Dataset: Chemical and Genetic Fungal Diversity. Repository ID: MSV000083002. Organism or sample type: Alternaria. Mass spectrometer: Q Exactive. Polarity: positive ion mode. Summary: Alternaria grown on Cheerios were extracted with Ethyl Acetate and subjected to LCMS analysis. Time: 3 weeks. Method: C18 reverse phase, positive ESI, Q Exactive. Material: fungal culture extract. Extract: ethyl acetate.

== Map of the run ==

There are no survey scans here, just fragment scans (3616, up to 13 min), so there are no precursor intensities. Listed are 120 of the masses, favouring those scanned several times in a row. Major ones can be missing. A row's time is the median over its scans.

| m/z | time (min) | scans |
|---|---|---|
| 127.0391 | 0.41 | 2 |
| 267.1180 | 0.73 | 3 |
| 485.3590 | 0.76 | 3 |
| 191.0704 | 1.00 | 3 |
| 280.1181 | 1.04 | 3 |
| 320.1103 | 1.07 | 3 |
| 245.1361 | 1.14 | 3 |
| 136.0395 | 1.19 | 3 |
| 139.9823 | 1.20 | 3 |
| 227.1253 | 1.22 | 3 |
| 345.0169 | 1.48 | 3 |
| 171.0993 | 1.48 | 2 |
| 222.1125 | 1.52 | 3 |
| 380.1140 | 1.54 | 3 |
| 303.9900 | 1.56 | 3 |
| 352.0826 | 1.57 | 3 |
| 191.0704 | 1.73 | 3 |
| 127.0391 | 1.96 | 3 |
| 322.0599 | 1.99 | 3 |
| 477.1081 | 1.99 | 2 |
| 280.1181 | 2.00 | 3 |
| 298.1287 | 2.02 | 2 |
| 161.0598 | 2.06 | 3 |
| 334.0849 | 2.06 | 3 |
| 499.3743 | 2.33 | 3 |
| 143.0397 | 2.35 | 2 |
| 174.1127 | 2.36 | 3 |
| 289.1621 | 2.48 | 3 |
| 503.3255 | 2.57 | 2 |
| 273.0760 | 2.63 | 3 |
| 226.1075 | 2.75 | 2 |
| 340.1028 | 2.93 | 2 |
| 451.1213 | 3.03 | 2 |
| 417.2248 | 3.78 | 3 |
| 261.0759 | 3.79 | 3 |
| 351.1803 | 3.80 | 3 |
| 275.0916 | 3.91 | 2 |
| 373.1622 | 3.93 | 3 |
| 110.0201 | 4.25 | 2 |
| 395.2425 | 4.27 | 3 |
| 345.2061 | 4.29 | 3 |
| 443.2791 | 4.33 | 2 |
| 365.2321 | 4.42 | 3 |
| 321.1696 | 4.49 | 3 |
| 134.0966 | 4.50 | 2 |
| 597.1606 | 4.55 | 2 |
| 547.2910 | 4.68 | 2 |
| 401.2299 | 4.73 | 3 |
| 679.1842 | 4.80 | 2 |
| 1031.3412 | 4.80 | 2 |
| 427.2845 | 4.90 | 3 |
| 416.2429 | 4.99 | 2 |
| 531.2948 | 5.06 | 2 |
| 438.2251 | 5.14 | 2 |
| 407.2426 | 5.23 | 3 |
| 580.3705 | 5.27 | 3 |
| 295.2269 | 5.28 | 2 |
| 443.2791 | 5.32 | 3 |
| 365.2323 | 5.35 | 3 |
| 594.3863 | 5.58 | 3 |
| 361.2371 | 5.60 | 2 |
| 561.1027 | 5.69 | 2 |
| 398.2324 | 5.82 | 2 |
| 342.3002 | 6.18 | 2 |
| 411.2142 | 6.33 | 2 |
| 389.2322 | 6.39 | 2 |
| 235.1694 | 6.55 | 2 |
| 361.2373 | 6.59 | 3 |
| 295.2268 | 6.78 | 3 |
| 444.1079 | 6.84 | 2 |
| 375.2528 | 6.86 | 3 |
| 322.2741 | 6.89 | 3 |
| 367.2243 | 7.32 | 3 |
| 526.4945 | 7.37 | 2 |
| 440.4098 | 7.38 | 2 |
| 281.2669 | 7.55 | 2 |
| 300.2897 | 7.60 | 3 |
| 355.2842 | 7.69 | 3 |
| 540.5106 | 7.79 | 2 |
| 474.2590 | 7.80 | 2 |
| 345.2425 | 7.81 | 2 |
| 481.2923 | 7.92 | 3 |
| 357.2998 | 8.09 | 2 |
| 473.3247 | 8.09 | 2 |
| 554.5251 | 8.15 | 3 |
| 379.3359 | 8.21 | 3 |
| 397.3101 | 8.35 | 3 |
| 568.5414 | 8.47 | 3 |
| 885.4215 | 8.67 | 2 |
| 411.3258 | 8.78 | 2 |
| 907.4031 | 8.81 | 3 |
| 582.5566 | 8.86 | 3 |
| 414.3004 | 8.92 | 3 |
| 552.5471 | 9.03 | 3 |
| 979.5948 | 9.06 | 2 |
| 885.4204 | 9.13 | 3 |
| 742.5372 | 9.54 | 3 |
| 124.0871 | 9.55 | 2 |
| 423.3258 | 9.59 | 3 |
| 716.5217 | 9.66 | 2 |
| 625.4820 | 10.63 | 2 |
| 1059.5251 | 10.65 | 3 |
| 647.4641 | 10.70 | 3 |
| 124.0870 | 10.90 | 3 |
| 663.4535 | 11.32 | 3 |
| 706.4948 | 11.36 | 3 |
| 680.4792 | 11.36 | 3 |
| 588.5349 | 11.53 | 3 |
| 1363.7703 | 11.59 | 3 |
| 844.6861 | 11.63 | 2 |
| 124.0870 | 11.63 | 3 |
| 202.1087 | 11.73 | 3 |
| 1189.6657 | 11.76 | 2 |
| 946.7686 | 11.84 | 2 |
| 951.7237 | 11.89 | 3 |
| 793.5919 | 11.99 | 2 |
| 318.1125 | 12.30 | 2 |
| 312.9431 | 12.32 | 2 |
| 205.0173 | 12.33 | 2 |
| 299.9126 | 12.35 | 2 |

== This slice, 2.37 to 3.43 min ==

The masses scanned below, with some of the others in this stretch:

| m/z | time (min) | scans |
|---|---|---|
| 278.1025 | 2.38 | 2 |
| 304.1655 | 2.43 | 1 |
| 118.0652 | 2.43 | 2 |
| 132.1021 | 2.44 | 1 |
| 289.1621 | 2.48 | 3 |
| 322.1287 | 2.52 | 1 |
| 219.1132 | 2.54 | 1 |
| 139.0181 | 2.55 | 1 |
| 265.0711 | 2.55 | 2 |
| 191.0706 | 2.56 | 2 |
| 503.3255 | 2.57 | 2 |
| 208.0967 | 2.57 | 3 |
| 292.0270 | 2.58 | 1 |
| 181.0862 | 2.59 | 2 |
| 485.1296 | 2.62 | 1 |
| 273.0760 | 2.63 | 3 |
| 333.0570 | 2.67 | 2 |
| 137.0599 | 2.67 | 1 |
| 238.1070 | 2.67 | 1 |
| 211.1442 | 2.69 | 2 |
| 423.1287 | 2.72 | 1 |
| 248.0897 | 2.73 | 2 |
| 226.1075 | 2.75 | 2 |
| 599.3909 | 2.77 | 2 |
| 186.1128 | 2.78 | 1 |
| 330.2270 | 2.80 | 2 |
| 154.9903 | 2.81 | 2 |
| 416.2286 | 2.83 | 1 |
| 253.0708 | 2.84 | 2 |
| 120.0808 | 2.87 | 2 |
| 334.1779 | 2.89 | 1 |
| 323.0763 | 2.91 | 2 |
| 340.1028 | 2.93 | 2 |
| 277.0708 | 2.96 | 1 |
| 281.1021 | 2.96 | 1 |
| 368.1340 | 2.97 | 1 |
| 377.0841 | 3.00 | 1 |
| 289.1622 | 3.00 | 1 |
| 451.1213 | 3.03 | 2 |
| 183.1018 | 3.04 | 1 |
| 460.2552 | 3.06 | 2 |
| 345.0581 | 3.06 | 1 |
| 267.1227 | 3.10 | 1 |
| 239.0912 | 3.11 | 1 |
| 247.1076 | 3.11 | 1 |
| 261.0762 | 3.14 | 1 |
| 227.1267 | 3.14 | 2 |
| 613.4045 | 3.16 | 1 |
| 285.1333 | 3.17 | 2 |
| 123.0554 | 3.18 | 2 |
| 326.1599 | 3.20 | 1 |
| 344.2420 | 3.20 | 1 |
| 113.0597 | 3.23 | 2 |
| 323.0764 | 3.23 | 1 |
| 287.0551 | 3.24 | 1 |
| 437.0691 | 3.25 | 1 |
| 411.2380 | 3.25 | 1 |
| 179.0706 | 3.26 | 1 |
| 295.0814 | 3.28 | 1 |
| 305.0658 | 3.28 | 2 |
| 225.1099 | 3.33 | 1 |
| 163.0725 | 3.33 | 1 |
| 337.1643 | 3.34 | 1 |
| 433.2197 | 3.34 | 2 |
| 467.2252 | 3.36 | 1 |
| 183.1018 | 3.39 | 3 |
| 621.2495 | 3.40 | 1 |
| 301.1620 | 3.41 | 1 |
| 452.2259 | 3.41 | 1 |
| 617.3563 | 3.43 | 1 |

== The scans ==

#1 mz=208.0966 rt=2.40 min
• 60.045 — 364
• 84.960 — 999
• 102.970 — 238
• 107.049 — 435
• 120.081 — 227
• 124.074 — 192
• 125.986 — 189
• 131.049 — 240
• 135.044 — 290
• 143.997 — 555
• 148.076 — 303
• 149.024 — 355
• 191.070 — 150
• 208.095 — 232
Ion formula probably C11H14NO3+. (p = 0.76).
Fragment ions: 60.045: C2H6NO+; 107.049: C7H7O+; 120.081: C8H10N+ (C3H4O3 lost); 131.049: C9H7O+ (C2H7NO2 lost); 135.044: C8H7O2+ (C3H7NO lost); 148.076: C9H10NO+ (C2H4O2 lost); 149.024: C8H5O3+ (C3H9N lost); 191.070: C11H11O3+ (NH3 lost); 208.095: C11H14NO3+ (precursor)

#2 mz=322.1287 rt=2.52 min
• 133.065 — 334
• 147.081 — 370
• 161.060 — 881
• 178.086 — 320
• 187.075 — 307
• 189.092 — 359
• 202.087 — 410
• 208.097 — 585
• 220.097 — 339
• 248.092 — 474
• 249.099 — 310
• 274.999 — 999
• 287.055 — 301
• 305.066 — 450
Ion formula C16H20NO6+; adduct and structure open. (p = 0.99).
Fragment ions: 133.065: C9H9O+; 147.081: C10H11O+; 161.060: C10H9O2+; 178.086: C10H12NO2+; 187.075: C12H11O2+; 189.092: C12H13O2+; 202.087: C12H12NO2+; 208.097: C11H14NO3+; 220.097: C12H14NO3+; 248.092: C13H14NO4+ (C3H6O2 lost); 249.099: C13H15NO4+•

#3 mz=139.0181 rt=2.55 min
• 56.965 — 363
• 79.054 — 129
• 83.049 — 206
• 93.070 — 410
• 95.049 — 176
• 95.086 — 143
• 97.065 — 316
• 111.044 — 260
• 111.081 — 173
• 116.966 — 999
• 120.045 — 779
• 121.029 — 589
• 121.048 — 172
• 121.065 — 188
Unassigned.

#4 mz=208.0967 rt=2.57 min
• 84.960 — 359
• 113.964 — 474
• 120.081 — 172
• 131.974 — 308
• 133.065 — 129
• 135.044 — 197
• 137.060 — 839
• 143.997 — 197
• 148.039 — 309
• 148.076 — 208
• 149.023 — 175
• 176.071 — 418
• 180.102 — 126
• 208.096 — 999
C11H14NO3+; most likely C11H13NO3 as [M+H]+. No structure assigned. This scan alone may not settle the call. (p = 0.72).
Fragment ions: 120.081: C8H10N+ (C3H4O3 lost); 133.065: C9H9O+ (C2H5NO2 lost); 135.044: C8H7O2+ (C3H7NO lost); 137.060: C8H9O2+ (C3H5NO lost); 148.039: C8H6NO2+ (C3H8O lost); 148.076: C9H10NO+ (C2H4O2 lost); 149.023: C8H5O3+ (C3H9N lost); 176.071: C10H10NO2+ (CH4O lost); 180.102: C10H14NO2+ (CO lost); 208.096: C11H14NO3+ (precursor)

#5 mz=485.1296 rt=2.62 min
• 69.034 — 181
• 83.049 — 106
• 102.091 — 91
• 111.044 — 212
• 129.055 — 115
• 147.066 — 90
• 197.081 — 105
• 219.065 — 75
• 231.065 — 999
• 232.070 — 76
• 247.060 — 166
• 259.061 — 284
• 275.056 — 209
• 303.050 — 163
C21H25O13+; most likely C21H24O13 as [M+H]+. No structure assigned. (p = 0.93).
Fragment ions: 69.034: C4H5O+; 83.049: C5H7O+; 111.044: C6H7O2+; 129.055: C6H9O3+; 147.066: C6H11O4+; 197.081: C10H13O4+; 219.065: C12H11O4+; 231.065: C13H11O4+; 247.060: C13H11O5+; 259.061: C14H11O5+; 275.056: C14H11O6+; 303.050: C15H11O7+

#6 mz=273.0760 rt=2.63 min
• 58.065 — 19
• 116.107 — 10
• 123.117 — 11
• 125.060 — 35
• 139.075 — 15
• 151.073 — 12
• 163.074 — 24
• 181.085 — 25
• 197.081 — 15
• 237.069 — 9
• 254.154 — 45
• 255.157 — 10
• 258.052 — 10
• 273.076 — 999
Ion formula probably C15H13O5+.

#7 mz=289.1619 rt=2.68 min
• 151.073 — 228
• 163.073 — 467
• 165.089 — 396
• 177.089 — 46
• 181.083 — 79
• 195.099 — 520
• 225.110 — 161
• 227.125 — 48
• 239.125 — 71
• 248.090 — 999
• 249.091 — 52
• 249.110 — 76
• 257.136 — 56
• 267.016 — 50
Ion formula probably C10H21N6O4+.

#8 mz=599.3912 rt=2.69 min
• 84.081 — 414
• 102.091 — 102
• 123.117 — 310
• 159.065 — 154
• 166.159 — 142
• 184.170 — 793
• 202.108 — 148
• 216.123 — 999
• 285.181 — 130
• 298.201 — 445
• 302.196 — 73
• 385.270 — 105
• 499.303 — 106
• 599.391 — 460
Ion formula probably C31H55N2O9+. (p = 0.67).
Fragment ions: 84.081: C5H10N+; 102.091: C5H12NO+; 123.117: C9H15+; 159.065: C7H11O4+; 166.159: C11H20N+; 184.170: C11H22NO+; 202.108: C9H16NO4+; 216.123: C10H18NO4+; 285.181: C14H25N2O4+; 298.201: C16H28NO4+; 302.196: C15H28NO5+; 385.270: C20H37N2O5+; 499.303: C25H43N2O8+; 599.391: C31H55N2O9+ (precursor)

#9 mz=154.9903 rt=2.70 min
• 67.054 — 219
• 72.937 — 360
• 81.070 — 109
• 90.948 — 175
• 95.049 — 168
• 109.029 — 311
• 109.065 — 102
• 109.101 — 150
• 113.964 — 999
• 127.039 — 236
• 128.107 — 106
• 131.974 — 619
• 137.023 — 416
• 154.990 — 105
Probably not a sample metabolite as such: iron adduct ion, FeC4H7N2O+. (p = 0.93)

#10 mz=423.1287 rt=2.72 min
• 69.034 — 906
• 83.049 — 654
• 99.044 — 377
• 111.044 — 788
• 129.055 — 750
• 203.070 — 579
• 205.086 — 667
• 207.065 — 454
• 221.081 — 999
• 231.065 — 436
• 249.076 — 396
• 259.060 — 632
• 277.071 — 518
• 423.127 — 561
Ion formula C20H23O10+; adduct and structure open. (p = 0.98).
Fragment ions: 69.034: C4H5O+; 83.049: C5H7O+; 99.044: C5H7O2+; 111.044: C6H7O2+; 129.055: C6H9O3+; 203.070: C12H11O3+; 205.086: C12H13O3+; 207.065: C11H11O4+; 221.081: C12H13O4+; 231.065: C13H11O4+; 249.076: C13H13O5+; 259.060: C14H11O5+; 277.071: C14H13O6+; 423.127: C20H23O10+ (precursor)

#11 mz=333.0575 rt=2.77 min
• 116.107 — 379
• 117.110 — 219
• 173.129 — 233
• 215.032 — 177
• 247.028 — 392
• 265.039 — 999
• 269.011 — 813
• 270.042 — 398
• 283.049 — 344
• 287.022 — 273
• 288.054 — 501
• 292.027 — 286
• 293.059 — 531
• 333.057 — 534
Ion formula probably C14H14NaO8+. This ion alone may not settle the call. Some main peaks are unassigned, so the spectrum may be mixed.

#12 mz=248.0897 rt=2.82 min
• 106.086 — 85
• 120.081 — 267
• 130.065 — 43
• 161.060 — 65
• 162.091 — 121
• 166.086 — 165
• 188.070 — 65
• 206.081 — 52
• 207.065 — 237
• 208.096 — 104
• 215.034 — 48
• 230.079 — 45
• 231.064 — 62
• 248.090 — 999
Ion formula probably C11H15NNaO4+. (p = 0.59).
Fragment ions: 106.086: C4H12NO2+; 120.081: C8H10N+; 130.065: C9H8N+; 161.060: C10H9O2+; 162.091: C10H12NO+ (CH3NaO3 lost); 166.086: C9H12NO2+ (C2H3NaO2 lost); 188.070: C11H10NO2+; 206.081: C11H12NO3+; 207.065: C11H11O4+; 230.079: C11H13NNaO3+ (H2O lost); 248.090: C11H15NNaO4+ (precursor)

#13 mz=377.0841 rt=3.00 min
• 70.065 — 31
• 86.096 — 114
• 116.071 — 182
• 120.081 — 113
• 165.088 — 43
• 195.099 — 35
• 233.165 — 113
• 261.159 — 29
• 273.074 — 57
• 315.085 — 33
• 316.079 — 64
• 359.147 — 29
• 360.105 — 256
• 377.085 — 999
Small ions: 120.081 C8H10N+, 116.071 C5H10NO2+, 86.096 C5H12N+, 70.065 C4H8N+. Possible markers: 120.081 (phenylalanine immonium), 86.096 (leucine or isoleucine immonium).

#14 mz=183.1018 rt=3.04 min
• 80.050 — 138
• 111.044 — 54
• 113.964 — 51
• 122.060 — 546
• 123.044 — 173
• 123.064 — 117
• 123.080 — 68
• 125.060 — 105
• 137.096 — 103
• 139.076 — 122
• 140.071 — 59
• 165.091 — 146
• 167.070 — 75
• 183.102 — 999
C10H15O3+; most likely C10H14O3 as [M+H]+. No structure assigned.

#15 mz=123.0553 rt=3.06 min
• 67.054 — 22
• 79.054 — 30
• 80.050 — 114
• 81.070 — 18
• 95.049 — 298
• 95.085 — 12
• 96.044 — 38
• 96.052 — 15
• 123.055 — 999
Ion formula C6H7N2O+; adduct and structure open.

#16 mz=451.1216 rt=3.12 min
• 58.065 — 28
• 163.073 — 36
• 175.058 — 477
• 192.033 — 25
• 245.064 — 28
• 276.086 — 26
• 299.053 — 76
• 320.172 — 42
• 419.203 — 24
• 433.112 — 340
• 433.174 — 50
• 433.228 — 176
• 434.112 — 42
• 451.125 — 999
Losses from the precursor: H2O to 433.112. Small ions: 58.065 C3H8N+.

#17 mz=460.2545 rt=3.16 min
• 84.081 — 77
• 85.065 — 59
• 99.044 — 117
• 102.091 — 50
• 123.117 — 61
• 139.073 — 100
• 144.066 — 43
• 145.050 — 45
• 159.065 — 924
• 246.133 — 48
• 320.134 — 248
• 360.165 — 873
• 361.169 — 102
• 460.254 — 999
C22H38NO9+; most likely C22H37NO9 as [M+H]+. No structure assigned. (p = 0.79).
Fragment ions: 84.081: C5H10N+; 85.065: C5H9O+; 99.044: C5H7O2+; 102.091: C5H12NO+; 123.117: C9H15+; 144.066: C6H10NO3+; 145.050: C6H9O4+; 159.065: C7H11O4+; 246.133: C11H20NO5+; 320.134: C13H22NO8+; 360.165: C16H26NO8+; 460.254: C22H38NO9+ (precursor)
Candidates for C22H37NO9 [M+H]+, with the chance of each: COC(=O)CCC(=O)OCCOC(=O)CCC(=O)OCCN1C(C)(C)CC(O)CC1(C)C (in silico): 0.18; other: 0.82

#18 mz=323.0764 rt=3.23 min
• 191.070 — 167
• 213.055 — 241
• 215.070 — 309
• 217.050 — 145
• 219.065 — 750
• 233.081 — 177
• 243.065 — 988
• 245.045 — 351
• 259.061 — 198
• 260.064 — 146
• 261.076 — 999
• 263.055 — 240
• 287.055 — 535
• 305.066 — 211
C15H15O8+; most likely C15H14O8 as [M+H]+. No structure assigned. (p = 0.96).
Fragment ions: 191.070: C11H11O3+; 213.055: C13H9O3+; 215.070: C13H11O3+; 217.050: C12H9O4+; 219.065: C12H11O4+; 233.081: C13H13O4+ (C2H2O4 lost); 243.065: C14H11O4+ (CH4O4 lost); 245.045: C13H9O5+ (C2H6O3 lost); 259.061: C14H11O5+ (CH2O2 + H2O lost); 261.076: C14H13O5+ (CH2O3 lost); 263.055: C13H11O6+ (C2H4O2 lost); 287.055: C15H11O6+ (2 H2O lost); 305.066: C15H13O7+ (H2O lost)
Candidates for C15H14O8 [M+H]+, with the chance of each: COc1cc(O)c(C(=O)O)c(C2=CC(=O)OC2(C)CC(=O)O)c1: 0.32; COc1cc(O)c2c(c1)C1(CC(=O)O)OC(=O)CC1(C)OC2=O: 0.08; COc1cc(O)c2c(c1)C(=CC(=O)O)C(C)(CC(=O)O)OC2=O: 0.06; other: 0.54

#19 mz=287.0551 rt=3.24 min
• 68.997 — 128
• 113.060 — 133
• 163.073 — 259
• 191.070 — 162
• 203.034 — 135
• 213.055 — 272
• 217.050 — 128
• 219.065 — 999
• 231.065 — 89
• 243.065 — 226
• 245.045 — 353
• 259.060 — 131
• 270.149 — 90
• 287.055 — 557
Comes out with scan 18, and the two masses fit one molecule, C15H14O8, as [M+H]+ there and [M+H-2H2O]+ here. The ion is then C15H11O6+.
Fragment ions: 68.997: C3HO2+; 203.034: C11H7O4+ (C4H4O2 lost); 213.055: C13H9O3+ (C2H2O3 lost); 217.050: C12H9O4+ (C3H2O2 lost); 231.065: C13H11O4+ (C2O2 lost); 243.065: C14H11O4+ (CO2 lost); 245.045: C13H9O5+ (C2H2O lost); 259.060: C14H11O5+ (CO lost); 287.055: C15H11O6+ (precursor)

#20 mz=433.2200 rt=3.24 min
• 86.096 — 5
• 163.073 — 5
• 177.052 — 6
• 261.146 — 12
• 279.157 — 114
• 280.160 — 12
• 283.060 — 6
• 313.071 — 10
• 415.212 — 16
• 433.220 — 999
C22H34NaO7+; most likely C22H34O7 as [M+Na]+. No structure assigned. (p = 1.00).
Fragment ions: 163.073: C8H12NaO2+; 177.052: C8H10NaO3+; 261.146: C14H22NaO3+; 279.157: C14H24NaO4+; 433.220: C22H34NaO7+ (precursor)
Candidates for C22H34O7 [M+Na]+, with the chance of each: Forskolin, C=CC1(C)CC(=O)C2(O)C(C)(O1)C(OC(C)=O)C(O)C1C(C)(C)CCC(O)C12C: 0.10; other: 0.90

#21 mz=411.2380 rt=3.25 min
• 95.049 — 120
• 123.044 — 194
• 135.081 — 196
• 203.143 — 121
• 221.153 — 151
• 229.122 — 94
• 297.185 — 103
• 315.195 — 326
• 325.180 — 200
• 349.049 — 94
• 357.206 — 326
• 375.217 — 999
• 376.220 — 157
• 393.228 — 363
Ion formula C22H35O7+; adduct and structure open. (p = 0.99).
Fragment ions: 95.049: C6H7O+; 123.044: C7H7O2+; 135.081: C9H11O+; 203.143: C14H19O+; 221.153: C14H21O2+; 297.185: C20H25O2+; 315.195: C20H27O3+; 325.180: C21H25O3+; 357.206: C22H29O4+ (3 H2O lost); 375.217: C22H31O5+ (2 H2O lost); 393.228: C22H33O6+ (H2O lost)

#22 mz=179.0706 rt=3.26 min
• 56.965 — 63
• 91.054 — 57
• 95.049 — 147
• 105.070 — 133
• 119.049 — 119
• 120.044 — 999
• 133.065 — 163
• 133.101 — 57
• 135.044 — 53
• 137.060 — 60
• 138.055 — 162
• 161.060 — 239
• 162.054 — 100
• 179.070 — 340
C10H11O3+; most likely C10H10O3 as [M+H]+. No structure assigned.

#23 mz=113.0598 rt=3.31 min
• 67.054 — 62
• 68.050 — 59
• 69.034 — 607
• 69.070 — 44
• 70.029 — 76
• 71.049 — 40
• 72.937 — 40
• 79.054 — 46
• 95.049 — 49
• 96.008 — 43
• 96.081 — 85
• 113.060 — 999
Ion formula C6H9O2+; adduct and structure open. (p = 1.00).
Fragment ions: 67.054: C5H7+ (CH2O2 lost); 69.034: C4H5O+ (C2H4O lost); 69.070: C5H9+ (CO2 lost); 71.049: C4H7O+ (C2H2O lost); 95.049: C6H7O+ (H2O lost); 113.060: C6H9O2+ (precursor)
Candidates for C6H10O3 [M+H-H2O]+, with the chance of each: (Hydroxyethyl)methacrylate, C=C(C)C(=O)OCCO: 0.39; other: 0.61

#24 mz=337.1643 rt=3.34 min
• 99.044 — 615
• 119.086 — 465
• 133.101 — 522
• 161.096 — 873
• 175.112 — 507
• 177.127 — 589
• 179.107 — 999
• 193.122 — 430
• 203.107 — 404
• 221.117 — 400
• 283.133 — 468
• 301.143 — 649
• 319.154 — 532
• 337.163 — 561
C18H25O6+; most likely C18H24O6 as [M+H]+. No structure assigned. (p = 0.85).
Fragment ions: 99.044: C5H7O2+; 119.086: C9H11+; 133.101: C10H13+; 161.096: C11H13O+; 175.112: C12H15O+; 177.127: C12H17O+; 179.107: C11H15O2+; 193.122: C12H17O2+; 203.107: C13H15O2+; 221.117: C13H17O3+; 283.133: C18H19O3+ (3 H2O lost); 301.143: C18H21O4+ (2 H2O lost); 319.154: C18H23O5+ (H2O lost); 337.163: C18H25O6+ (precursor)

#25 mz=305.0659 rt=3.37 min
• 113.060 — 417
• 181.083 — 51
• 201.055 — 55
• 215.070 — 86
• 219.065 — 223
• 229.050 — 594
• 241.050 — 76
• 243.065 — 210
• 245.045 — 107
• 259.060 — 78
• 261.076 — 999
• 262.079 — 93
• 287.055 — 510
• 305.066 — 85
Comes out with scan 18, and together they fit one molecule, C15H14O8, as [M+H]+ there and [M+H-H2O]+ here. That would make the ion C15H13O7+.
Fragment ions: 201.055: C12H9O3+; 215.070: C13H11O3+ (C2H2O4 lost); 219.065: C12H11O4+ (C3H2O3 lost); 229.050: C13H9O4+ (C2H4O3 lost); 241.050: C14H9O4+ (CH2O2 + H2O lost); 243.065: C14H11O4+ (CH2O3 lost); 245.045: C13H9O5+ (C2H4O2 lost); 259.060: C14H11O5+ (CH2O2 lost); 261.076: C14H13O5+ (CO2 lost); 287.055: C15H11O6+ (H2O lost); 305.066: C15H13O7+ (precursor)

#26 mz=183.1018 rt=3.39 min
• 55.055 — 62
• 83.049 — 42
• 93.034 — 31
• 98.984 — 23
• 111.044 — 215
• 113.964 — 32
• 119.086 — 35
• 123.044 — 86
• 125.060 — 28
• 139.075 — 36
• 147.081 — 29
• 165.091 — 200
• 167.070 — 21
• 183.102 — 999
C10H15O3+; most likely C10H14O3 as [M+H]+. No structure assigned. (p = 0.96).
Fragment ions: 55.055: C4H7+; 83.049: C5H7O+; 93.034: C6H5O+ (C4H10O2 lost); 111.044: C6H7O2+ (C4H8O lost); 119.086: C9H11+ (CH2O2 + H2O lost); 123.044: C7H7O2+ (C3H8O lost); 125.060: C7H9O2+ (C3H6O lost); 139.075: C8H11O2+ (C2H4O lost); 147.081: C10H11O+ (2 H2O lost); 165.091: C10H13O2+ (H2O lost); 167.070: C9H11O3+ (CH4 lost); 183.102: C10H15O3+ (precursor)

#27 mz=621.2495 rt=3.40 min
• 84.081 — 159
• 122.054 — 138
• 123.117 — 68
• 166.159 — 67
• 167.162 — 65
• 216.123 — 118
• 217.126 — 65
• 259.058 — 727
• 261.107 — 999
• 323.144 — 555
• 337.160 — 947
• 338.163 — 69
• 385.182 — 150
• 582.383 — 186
Small ions: 166.159 C11H20N+, 123.117 C9H15+, 84.081 C5H10N+. Possible markers: 84.081 (lysine or pipecolate immonium).

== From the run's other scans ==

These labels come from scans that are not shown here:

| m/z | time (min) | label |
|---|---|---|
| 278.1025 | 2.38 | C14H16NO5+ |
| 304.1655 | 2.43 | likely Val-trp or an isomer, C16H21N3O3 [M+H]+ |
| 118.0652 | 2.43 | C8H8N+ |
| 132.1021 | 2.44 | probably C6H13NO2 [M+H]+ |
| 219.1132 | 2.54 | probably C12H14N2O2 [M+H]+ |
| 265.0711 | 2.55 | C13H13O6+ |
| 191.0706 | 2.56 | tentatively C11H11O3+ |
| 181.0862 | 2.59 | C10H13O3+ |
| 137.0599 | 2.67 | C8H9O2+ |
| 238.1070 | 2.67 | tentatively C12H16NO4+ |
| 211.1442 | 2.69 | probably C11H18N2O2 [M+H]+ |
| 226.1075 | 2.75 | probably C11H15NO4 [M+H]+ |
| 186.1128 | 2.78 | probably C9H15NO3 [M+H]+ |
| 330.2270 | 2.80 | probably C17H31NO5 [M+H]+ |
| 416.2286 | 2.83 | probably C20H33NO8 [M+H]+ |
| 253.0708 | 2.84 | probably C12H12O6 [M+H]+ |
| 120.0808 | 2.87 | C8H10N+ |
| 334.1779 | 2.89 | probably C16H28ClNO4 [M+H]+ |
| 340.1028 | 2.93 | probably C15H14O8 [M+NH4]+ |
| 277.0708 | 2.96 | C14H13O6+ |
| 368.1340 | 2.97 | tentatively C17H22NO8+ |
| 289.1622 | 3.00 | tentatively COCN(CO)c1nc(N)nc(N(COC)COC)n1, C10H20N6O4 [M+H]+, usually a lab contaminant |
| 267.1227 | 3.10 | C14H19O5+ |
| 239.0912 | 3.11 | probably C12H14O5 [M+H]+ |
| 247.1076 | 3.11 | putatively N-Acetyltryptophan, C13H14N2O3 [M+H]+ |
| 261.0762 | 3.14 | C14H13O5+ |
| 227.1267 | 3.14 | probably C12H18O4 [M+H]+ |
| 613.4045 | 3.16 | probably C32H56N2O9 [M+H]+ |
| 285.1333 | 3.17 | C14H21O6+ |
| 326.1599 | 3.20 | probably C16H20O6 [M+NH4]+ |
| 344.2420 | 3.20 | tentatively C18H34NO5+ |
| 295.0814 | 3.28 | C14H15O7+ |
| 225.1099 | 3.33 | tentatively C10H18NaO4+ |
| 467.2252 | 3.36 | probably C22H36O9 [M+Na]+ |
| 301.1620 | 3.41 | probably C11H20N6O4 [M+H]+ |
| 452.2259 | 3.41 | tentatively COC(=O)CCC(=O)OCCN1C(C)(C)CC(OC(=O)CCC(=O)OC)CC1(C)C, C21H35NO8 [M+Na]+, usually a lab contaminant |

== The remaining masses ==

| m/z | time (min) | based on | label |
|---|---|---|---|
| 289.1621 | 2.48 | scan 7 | tentatively C10H21N6O4+ |
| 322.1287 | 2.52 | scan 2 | C16H20NO6+ |
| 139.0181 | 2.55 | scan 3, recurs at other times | unknown (perhaps background, or a peak's tail) |
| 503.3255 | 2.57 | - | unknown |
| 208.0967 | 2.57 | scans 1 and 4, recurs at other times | probably C11H13NO3 [M+H]+ (perhaps background, or a peak's tail) |
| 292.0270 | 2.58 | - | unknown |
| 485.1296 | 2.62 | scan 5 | probably C21H24O13 [M+H]+ |
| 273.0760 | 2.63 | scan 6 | tentatively C15H13O5+ |
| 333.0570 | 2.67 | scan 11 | tentatively C14H14NaO8+ (the spectrum may be mixed) |
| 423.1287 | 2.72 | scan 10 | C20H23O10+ |
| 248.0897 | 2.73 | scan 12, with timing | probably [M+Na]+ of the molecule that gives 226.1075 (C11H15NO4) |
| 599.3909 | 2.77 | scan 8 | tentatively C31H55N2O9+ |
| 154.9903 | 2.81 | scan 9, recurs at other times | probably an iron adduct ion (perhaps background, or a peak's tail) |
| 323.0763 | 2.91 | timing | probably [M+H]+ of the molecule that gives 340.1028 (C15H14O8) |
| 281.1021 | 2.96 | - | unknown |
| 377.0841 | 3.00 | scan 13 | unknown |
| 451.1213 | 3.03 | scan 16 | unknown |
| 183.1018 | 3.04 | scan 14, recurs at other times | probably C10H14O3 [M+H]+ (perhaps background, or a peak's tail) |
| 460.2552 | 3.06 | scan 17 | probably C22H37NO9 [M+H]+ |
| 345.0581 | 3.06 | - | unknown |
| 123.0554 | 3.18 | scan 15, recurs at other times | probably C6H7N2O+ (perhaps background, or a peak's tail) |
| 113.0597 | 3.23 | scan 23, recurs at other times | C6H9O2+ (perhaps background, or a peak's tail) |
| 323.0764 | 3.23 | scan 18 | probably C15H14O8 [M+H]+ |
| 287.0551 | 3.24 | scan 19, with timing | probably [M+H-2H2O]+ of the molecule that gives 323.0764 (C15H14O8) |
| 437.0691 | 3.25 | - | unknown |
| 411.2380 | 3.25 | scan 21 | C22H35O7+ |
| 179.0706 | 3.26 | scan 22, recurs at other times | probably C10H10O3 [M+H]+ (perhaps background, or a peak's tail) |
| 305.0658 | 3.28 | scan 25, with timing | probably [M+H-H2O]+ of the molecule that gives 323.0764 (C15H14O8) |
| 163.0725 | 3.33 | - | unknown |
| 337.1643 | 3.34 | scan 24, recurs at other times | probably C18H24O6 [M+H]+ (perhaps background, or a peak's tail) |
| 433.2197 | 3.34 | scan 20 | probably C22H34O7 [M+Na]+ |
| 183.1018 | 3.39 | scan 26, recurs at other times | probably C10H14O3 [M+H]+ (perhaps background, or a peak's tail) |
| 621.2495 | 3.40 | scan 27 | unknown |
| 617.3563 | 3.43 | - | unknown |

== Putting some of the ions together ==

- At 2.75 min, 2 masses probably come from one molecule, C11H15NO4: 226.1075 [M+H]+ and 248.0897 [M+Na]+.
- At 2.93 min, 2 masses probably come from one molecule, C15H14O8: 340.1028 [M+NH4]+ and 323.0763 [M+H]+.
- At 3.23 min, 3 masses probably come from one molecule, C15H14O8: 323.0764 [M+H]+, 305.0658 [M+H-H2O]+ and 287.0551 [M+H-2H2O]+.